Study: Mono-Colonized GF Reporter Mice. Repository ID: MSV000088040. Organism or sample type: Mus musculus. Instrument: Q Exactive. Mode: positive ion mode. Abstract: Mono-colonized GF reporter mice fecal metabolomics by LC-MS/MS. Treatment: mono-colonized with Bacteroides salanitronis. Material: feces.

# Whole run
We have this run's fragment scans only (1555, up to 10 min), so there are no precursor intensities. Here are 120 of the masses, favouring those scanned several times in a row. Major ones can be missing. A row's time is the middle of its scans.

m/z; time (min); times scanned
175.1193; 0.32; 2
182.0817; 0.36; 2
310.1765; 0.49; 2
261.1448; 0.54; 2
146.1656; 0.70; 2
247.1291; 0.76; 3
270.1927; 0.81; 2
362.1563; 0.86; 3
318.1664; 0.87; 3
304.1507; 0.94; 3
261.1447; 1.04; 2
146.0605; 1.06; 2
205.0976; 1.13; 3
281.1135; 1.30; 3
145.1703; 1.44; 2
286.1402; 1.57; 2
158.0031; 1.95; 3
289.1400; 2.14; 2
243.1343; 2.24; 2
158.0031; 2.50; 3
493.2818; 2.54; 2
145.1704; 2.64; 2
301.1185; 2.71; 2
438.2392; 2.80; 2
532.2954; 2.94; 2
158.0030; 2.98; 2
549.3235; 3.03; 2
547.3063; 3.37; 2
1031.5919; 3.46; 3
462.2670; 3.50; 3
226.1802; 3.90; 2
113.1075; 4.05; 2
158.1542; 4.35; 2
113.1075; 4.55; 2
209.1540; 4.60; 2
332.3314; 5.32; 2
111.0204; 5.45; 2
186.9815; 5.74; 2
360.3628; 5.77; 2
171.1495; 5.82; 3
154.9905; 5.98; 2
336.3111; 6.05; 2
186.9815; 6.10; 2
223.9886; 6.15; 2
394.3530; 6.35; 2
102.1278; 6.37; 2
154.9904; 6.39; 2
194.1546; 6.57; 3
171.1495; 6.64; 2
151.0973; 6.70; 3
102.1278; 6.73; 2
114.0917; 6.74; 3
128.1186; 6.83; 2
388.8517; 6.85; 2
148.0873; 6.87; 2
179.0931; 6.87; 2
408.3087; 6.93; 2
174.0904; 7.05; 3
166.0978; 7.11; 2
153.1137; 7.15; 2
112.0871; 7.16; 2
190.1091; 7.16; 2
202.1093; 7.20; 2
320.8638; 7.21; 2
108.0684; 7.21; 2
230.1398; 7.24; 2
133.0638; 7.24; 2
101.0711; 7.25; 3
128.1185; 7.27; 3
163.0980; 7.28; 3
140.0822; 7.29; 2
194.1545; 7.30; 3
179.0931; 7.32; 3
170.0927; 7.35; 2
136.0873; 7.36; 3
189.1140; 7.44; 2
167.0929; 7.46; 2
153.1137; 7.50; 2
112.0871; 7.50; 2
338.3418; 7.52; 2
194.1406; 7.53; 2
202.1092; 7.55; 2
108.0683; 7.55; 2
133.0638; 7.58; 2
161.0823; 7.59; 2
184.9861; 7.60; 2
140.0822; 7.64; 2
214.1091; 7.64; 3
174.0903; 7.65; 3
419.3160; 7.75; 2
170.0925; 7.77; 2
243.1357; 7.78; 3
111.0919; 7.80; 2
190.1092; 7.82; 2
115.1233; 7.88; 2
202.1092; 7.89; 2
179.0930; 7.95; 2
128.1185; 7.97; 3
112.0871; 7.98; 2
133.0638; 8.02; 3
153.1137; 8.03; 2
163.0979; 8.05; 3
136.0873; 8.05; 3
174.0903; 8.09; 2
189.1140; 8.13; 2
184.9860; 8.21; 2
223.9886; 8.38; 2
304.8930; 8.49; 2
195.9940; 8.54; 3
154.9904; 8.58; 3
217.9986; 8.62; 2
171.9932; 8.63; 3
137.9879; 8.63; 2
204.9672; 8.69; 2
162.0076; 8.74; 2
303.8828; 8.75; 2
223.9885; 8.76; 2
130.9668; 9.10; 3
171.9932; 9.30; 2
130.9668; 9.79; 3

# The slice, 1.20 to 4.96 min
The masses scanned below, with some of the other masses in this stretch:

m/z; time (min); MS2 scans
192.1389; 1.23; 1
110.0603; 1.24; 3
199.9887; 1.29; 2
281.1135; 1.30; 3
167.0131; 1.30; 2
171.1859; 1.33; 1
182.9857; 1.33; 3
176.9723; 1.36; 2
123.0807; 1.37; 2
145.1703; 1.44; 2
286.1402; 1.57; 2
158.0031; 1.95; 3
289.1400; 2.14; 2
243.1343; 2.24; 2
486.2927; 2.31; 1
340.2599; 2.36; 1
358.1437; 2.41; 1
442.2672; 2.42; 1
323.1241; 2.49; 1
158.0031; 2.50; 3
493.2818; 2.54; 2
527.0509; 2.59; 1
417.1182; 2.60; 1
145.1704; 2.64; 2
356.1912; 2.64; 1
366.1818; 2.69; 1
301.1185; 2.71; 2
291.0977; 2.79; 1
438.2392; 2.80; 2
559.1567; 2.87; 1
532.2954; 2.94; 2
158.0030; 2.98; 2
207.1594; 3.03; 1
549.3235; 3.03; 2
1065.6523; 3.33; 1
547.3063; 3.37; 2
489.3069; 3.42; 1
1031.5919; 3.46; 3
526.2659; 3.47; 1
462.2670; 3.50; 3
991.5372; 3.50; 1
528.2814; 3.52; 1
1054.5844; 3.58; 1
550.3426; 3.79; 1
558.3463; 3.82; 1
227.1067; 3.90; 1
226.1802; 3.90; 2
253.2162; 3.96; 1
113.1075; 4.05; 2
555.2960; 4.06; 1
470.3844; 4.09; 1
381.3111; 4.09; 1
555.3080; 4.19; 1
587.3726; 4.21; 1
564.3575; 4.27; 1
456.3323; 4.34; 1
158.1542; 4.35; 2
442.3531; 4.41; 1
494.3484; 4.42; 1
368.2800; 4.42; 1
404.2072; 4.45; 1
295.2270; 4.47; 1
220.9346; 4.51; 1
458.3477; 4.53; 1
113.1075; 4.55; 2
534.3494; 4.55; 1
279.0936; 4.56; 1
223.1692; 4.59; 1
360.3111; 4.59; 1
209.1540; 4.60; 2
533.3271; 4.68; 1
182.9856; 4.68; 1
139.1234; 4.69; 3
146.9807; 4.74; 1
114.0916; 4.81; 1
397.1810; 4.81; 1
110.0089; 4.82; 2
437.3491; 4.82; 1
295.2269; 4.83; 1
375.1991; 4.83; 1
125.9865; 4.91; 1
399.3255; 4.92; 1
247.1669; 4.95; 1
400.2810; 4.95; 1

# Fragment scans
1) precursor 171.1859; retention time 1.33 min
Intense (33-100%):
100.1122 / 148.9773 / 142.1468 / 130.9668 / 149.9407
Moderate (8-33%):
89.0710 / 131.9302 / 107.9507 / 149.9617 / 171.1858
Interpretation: Ion formula C10H23N2+; adduct and structure open. A better scan would help confirm this. Some main peaks are unassigned, so the spectrum may be mixed.

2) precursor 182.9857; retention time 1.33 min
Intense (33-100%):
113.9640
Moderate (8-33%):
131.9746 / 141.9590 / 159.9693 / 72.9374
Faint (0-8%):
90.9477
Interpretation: Reads as inorganic or metal-containing ion.

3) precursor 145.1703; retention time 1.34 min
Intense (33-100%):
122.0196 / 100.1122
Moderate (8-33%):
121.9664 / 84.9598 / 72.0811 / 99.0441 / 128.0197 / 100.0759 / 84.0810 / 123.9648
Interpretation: C8H21N2+; most likely C8H20N2 as [M+H]+. No structure assigned. Some main peaks are unassigned, so the spectrum may be mixed.

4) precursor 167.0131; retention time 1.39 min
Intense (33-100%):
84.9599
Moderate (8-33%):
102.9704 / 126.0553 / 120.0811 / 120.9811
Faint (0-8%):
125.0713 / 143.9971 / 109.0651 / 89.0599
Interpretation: Reads as inorganic or metal-containing ion.

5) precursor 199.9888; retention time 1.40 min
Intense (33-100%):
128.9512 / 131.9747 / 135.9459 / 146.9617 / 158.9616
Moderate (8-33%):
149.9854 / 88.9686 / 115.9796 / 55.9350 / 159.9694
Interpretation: Reads as inorganic or metal-containing ion.

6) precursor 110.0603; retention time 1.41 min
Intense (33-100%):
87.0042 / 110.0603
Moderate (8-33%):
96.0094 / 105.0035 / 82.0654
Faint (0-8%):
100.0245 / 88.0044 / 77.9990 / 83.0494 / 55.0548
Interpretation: Best ion formula, uncertain: C6H8NO+. A better scan would help confirm this. Some main peaks are unassigned, so the spectrum may be mixed.

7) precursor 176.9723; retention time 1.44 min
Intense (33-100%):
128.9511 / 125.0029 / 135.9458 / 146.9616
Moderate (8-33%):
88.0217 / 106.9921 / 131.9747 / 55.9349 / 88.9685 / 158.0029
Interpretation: Reads as inorganic or metal-containing ion.

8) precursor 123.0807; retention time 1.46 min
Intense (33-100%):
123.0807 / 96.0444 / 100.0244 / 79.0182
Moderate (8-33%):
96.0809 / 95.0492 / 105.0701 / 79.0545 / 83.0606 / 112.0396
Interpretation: C8H11O+; most likely C8H10O as [M+H]+. No structure assigned.

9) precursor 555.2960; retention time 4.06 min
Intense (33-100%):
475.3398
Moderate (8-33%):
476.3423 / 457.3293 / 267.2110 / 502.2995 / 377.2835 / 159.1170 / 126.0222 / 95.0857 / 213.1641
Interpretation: C27H48NaO8S+; most likely C27H48O8S as [M+Na]+. No structure assigned. Class: Steroids and steroid derivatives.
Chance of each structure for C27H48O8S [M+Na]+:
CC(CCCC(CO)COS(=O)(=O)O)C1CCC2C3C(O)CC4CC(O)CCC4(C)C3C(O)CC12C 6%
CC(C)C(O)CCC(C)C1CC(OS(=O)(=O)O)C2C3CC(O)C4(O)CC(O)CCC4(C)C3CCC12C 4%
5b-Cyprinol sulfate, CC(CCCC(CO)COS(=O)(=O)O)C1CCC2C3C(O)CC4CC(O)CCC4(C)C3CC(O)C12C 4%
none of these 86%
Annotated peaks:
95.0857: C7H11+
159.1170: C12H15+
213.1641: C16H21+
457.3293: C27H46NaO4+ (H2O4S lost)
475.3398: C27H48NaO5+ (SO3 lost)

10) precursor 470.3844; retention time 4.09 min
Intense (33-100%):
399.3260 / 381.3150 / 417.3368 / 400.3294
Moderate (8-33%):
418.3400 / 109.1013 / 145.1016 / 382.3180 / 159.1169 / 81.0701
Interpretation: C27H52NO5+; most likely C27H48O5 as [M+NH4]+. No structure assigned. Class: Steroids and steroid derivatives.
Chance of each structure for C27H48O5 [M+NH4]+:
5beta-Bufol, CC(CCCC(C)(O)CO)C1CCC2C3C(O)CC4CC(O)CCC4(C)C3CC(O)C12C 14%
5b-Cholestane-3a,7a,12a,24,25-pentol, CC(CCC(O)C(C)(C)O)C1CCC2C3C(O)CC4CC(O)CCC4(C)C3CC(O)C12C 8%
5b-Cholestane-3a,7a,12a,23R,25-pentol, CC(CC(O)CC(C)(C)O)C1CCC2C3C(O)CC4CC(O)CCC4(C)C3CC(O)C12C 5%
5beta-cholestane-3alpha,7alpha,12alpha,24,26-pentol, CC(CO)C(O)CCC(C)C1CCC2C3C(O)CC4CC(O)CCC4(C)C3CC(O)C12C 4%
none of these 69%
Annotated peaks:
81.0701: C6H9+
109.1013: C8H13+
145.1016: C11H13+
159.1169: C12H15+
381.3150: C27H41O+
399.3260: C27H43O2+
417.3368: C27H45O3+ (2 H2O + NH3 lost)

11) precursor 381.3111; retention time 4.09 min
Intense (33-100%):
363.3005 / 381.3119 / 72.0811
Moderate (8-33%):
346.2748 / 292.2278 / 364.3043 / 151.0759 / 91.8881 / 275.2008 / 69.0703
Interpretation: Ion formula C22H41N2O3+; adduct and structure open.
Annotated peaks:
69.0703: C5H9+
72.0811: C4H10N+
151.0759: C9H11O2+
292.2278: C18H30NO2+ (C4H11NO lost)
346.2748: C22H36NO2+ (H2O + NH3 lost)
363.3005: C22H39N2O2+ (H2O lost)
381.3119: precursor

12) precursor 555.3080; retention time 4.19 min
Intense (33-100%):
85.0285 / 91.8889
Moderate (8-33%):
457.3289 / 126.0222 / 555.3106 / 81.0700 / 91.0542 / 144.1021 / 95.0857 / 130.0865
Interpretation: Ion formula C26H48N2NaO7S+; adduct and structure open. Another ion of the same compound would help confirm this.
Annotated peaks:
81.0700: C6H9+
85.0285: C4H5O2+
91.0542: C7H7+
95.0857: C7H11+
126.0222: C2H8NO3S+
130.0865: C6H12NO2+
144.1021: C7H14NO2+
457.3289: C24H45N2O6+ (C2H3NaOS lost)
555.3106: precursor

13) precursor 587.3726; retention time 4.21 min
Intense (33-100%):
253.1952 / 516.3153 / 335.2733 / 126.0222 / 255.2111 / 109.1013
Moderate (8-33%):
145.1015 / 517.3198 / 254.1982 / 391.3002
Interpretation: C30H55N2O7S+; most likely C30H51NO7S as [M+NH4]+. No structure assigned. Class: Steroids and steroid derivatives.
Annotated peaks:
109.1013: C8H13+
126.0222: C2H8NO3S+
145.1015: C11H13+
253.1952: C19H25+
255.2111: C19H27+
335.2733: C17H39N2O2S+
516.3153: C30H46NO4S+

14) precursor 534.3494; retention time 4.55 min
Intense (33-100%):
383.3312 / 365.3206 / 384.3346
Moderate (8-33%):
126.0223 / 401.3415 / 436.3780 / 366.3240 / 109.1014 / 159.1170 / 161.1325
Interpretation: Low-mass fragments fit 161.1325 C12H17+, 159.1170 C12H15+, 109.1014 C8H13+. No confident formula. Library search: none.

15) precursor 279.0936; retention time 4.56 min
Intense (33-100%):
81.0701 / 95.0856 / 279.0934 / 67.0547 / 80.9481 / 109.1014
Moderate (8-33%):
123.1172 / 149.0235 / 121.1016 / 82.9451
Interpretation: Ion formula C18H16OP+; adduct and structure open.

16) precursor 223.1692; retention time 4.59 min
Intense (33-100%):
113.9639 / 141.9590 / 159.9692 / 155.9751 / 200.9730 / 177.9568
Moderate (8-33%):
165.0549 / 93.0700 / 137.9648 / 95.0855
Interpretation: Best ion formula, uncertain: C14H23O2+. Some main peaks are unassigned, so the spectrum may be mixed.

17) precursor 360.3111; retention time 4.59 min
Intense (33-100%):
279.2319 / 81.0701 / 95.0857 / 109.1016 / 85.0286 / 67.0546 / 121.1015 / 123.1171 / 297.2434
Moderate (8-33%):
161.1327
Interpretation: Best ion formula, uncertain: C20H42NO4+.
Annotated peaks:
67.0546: C5H7+
81.0701: C6H9+
85.0286: C4H5O2+
95.0857: C7H11+
109.1016: C8H13+
121.1015: C9H13+
123.1171: C9H15+
161.1327: C12H17+
279.2319: C18H31O2+
297.2434: C18H33O3+

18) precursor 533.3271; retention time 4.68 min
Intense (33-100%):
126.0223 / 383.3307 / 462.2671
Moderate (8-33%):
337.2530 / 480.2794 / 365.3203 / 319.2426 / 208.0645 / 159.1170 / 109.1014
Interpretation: Tentatively Taurocholic acid, CC(CCC(=O)NCCS(=O)(=O)O)C1CCC2C3C(O)CC4CC(O)CCC4(C)C3CC(O)C12C or a related isomer (C26H45NO7S, [M+NH4]+). Class: Steroids and steroid derivatives.
Annotated peaks:
109.1014: C8H13+
126.0223: C2H8NO3S+
159.1170: C12H15+
208.0645: C7H14NO4S+
462.2671: C26H40NO4S+
480.2794: C26H42NO5S+ (2 H2O + NH3 lost)

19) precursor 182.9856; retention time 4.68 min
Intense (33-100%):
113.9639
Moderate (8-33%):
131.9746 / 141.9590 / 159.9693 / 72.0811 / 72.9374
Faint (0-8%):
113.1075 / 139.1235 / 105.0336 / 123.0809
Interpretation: Reads as inorganic or metal-containing ion.

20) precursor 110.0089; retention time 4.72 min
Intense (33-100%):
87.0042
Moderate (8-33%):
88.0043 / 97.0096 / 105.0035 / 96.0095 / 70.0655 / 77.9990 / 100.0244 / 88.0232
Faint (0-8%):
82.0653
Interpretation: Probably not a sample metabolite as such: magnesium adduct ion, MgC3H4NO2+.

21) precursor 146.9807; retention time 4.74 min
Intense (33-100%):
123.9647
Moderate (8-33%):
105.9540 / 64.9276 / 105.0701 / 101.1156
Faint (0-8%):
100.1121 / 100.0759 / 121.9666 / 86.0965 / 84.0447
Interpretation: Reads as inorganic or metal-containing ion.

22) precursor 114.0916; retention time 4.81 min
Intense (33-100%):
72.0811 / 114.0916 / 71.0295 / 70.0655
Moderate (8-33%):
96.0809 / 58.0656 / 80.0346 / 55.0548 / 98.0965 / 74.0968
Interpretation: C6H12NO+; most likely C6H11NO as [M+H]+. No structure assigned.
Chance of each structure for C6H11NO [M+H]+:
3-iminohexan-2-one, CCCC(=N)C(C)=O 8%
2-Acetylpyrrolidine, CC(=O)C1CCCN1 5%
5-iminohexan-2-one, CC(=N)CCC(C)=O 3%
none of these 84%
Annotated peaks:
55.0548: C4H7+ (C2H5NO lost)
58.0656: C3H8N+ (C3H4O lost)
70.0655: C4H8N+ (C2H4O lost)
72.0811: C4H10N+ (C2H2O lost)
96.0809: C6H10N+ (H2O lost)
114.0916: precursor

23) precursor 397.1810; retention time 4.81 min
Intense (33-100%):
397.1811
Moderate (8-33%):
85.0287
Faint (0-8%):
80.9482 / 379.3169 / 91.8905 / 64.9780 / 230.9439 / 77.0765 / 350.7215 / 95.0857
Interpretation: Low-mass fragments fit 95.0857 C7H11+, 85.0287 C4H5O2+. No confident formula. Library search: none.

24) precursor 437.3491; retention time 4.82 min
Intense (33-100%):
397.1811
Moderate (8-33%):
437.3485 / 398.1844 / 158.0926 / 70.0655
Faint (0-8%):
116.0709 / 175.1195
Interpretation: Best ion formula, uncertain: C24H45N4O3+. Some main peaks are unassigned, so the spectrum may be mixed.

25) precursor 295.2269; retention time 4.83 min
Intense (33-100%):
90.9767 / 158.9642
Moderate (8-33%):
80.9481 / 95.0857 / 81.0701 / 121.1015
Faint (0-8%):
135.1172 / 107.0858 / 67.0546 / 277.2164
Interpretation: Ion formula C18H31O3+; adduct and structure open. Some main peaks are unassigned, so the spectrum may be mixed.

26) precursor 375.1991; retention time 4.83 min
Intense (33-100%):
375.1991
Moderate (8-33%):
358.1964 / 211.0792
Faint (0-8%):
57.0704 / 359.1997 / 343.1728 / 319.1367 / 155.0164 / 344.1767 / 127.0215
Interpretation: C22H31O3S+; most likely C22H30O3S as [M+H]+. No structure assigned. Class: Benzene and substituted derivatives.
Chance of each structure for C22H30O3S [M+H]+:
Cc1cc(O)c(C(C)(C)C)cc1S(=O)c1cc(C(C)(C)C)c(O)cc1C 36%
Cc1cc(S(=O)c2cc(C)c(O)c(C(C)(C)C)c2)cc(C(C)(C)C)c1O 18%
none of these 46%
Annotated peaks:
57.0704: C4H9+
127.0215: C6H7OS+
155.0164: C7H7O2S+
211.0792: C11H15O2S+
319.1367: C18H23O3S+ (C4H8 lost)
343.1728: C21H27O2S+ (CH4O lost)
358.1964: C22H30O2S+•
375.1991: precursor

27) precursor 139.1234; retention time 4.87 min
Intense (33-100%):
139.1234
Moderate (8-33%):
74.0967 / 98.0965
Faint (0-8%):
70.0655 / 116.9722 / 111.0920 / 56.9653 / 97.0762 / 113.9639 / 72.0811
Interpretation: Best ion formula, uncertain: C8H15N2+. The call may need more than this one scan.
Annotated peaks:
70.0655: C4H8N+ (C4H7N lost)
72.0811: C4H10N+ (C4H5N lost)
74.0967: C4H12N+ (C4H3N lost)
97.0762: C5H9N2+ (C3H6 lost)
98.0965: C6H12N+ (C2H3N lost)
111.0920: C6H11N2+ (C2H4 lost)
139.1234: precursor

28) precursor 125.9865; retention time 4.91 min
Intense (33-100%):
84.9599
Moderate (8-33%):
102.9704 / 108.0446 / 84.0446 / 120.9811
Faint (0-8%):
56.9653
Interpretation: Probably not a sample metabolite as such: calcium adduct ion, CaC3H4NO2+.

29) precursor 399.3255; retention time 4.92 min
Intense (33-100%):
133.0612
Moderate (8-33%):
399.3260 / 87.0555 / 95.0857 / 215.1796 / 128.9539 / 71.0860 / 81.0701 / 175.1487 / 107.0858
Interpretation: Best ion formula, uncertain: C27H43O2+. A better scan would help confirm this. Some main peaks are unassigned, so the spectrum may be mixed.

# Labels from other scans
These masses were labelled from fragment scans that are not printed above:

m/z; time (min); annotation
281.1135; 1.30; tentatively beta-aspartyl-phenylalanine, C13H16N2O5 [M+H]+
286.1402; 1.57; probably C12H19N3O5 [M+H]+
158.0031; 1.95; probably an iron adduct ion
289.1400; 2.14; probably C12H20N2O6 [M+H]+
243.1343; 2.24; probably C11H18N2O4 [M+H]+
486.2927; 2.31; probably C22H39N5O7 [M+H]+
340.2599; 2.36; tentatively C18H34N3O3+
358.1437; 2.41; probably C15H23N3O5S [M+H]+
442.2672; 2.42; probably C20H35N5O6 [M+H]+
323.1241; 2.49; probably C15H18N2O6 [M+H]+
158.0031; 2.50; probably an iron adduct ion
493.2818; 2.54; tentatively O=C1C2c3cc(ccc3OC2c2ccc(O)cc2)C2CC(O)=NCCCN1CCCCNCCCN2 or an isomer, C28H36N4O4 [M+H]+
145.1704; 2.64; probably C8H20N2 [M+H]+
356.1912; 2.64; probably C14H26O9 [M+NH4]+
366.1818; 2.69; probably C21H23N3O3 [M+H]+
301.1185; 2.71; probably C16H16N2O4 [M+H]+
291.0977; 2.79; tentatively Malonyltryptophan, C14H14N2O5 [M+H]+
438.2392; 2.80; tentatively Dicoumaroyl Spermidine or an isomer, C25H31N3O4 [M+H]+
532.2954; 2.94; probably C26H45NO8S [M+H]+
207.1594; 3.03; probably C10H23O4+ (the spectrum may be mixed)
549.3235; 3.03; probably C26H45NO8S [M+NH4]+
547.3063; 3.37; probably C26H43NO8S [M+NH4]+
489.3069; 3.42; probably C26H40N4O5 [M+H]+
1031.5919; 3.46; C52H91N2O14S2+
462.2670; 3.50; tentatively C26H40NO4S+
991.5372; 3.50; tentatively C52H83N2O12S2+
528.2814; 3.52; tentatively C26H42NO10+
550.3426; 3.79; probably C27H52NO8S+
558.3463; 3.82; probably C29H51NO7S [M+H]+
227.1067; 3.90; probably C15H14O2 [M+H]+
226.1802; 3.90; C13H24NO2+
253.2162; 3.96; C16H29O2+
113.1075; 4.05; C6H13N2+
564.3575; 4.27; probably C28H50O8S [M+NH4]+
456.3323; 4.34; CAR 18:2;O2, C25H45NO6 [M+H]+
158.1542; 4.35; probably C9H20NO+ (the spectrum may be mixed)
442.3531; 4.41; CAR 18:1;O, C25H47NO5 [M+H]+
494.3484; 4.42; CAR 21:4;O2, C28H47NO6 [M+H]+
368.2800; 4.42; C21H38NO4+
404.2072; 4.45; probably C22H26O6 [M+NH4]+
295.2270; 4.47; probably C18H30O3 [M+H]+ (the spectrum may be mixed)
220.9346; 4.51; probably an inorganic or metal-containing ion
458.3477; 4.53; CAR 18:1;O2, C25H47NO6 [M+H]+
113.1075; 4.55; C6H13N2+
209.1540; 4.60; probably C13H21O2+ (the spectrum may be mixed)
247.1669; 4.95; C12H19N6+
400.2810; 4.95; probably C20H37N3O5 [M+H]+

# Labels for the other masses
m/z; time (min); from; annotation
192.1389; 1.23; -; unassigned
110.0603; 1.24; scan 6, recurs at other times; tentatively C6H8NO+ (the spectrum may be mixed) (perhaps background, or a peak's tail)
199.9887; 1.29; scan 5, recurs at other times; probably an inorganic or metal-containing ion (perhaps background, or a peak's tail)
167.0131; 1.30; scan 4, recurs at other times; probably an inorganic or metal-containing ion (perhaps background, or a peak's tail)
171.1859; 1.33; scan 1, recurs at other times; probably C10H23N2+ (the spectrum may be mixed) (perhaps background, or a peak's tail)
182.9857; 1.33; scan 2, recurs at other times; probably an inorganic or metal-containing ion (perhaps background, or a peak's tail)
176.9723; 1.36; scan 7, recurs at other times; probably an inorganic or metal-containing ion (perhaps background, or a peak's tail)
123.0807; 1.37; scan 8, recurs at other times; probably C8H10O [M+H]+ (perhaps background, or a peak's tail)
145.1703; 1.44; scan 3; probably C8H20N2 [M+H]+ (the spectrum may be mixed)
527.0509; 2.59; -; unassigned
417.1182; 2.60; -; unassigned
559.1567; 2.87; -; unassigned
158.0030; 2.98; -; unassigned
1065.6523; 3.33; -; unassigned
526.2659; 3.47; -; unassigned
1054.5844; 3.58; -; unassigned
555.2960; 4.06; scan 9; probably C27H48O8S [M+Na]+
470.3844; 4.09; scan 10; probably C27H48O5 [M+NH4]+
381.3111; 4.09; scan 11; C22H41N2O3+
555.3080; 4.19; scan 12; probably C26H48N2NaO7S+
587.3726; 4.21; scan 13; probably C30H51NO7S [M+NH4]+
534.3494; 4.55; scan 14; unassigned
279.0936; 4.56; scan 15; probably C18H16OP+
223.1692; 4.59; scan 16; tentatively C14H23O2+ (the spectrum may be mixed)
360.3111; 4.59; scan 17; tentatively C20H42NO4+
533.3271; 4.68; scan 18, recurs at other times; tentatively Taurocholic acid or an isomer, C26H45NO7S [M+NH4]+ (perhaps background, or a peak's tail)
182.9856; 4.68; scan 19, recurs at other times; probably an inorganic or metal-containing ion (perhaps background, or a peak's tail)
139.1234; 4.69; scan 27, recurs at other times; tentatively C8H15N2+ (perhaps background, or a peak's tail)
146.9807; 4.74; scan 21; probably an inorganic or metal-containing ion
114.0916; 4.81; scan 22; probably C6H11NO [M+H]+
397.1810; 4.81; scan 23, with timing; probably [M+Na]+ of the molecule that gives 375.1991 (C22H30O3S)
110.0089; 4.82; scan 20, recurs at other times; probably a magnesium adduct ion (perhaps background, or a peak's tail)
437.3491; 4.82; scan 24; tentatively C24H45N4O3+ (the spectrum may be mixed)
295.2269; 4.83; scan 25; probably C18H31O3+ (the spectrum may be mixed)
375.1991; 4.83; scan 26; probably C22H30O3S [M+H]+
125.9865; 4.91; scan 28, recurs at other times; probably a calcium adduct ion (perhaps background, or a peak's tail)
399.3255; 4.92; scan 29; tentatively C27H43O2+ (the spectrum may be mixed)

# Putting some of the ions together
- At 4.83 min, 2 masses probably come from one molecule, C22H30O3S: 375.1991 [M+H]+ and 397.1810 [M+Na]+.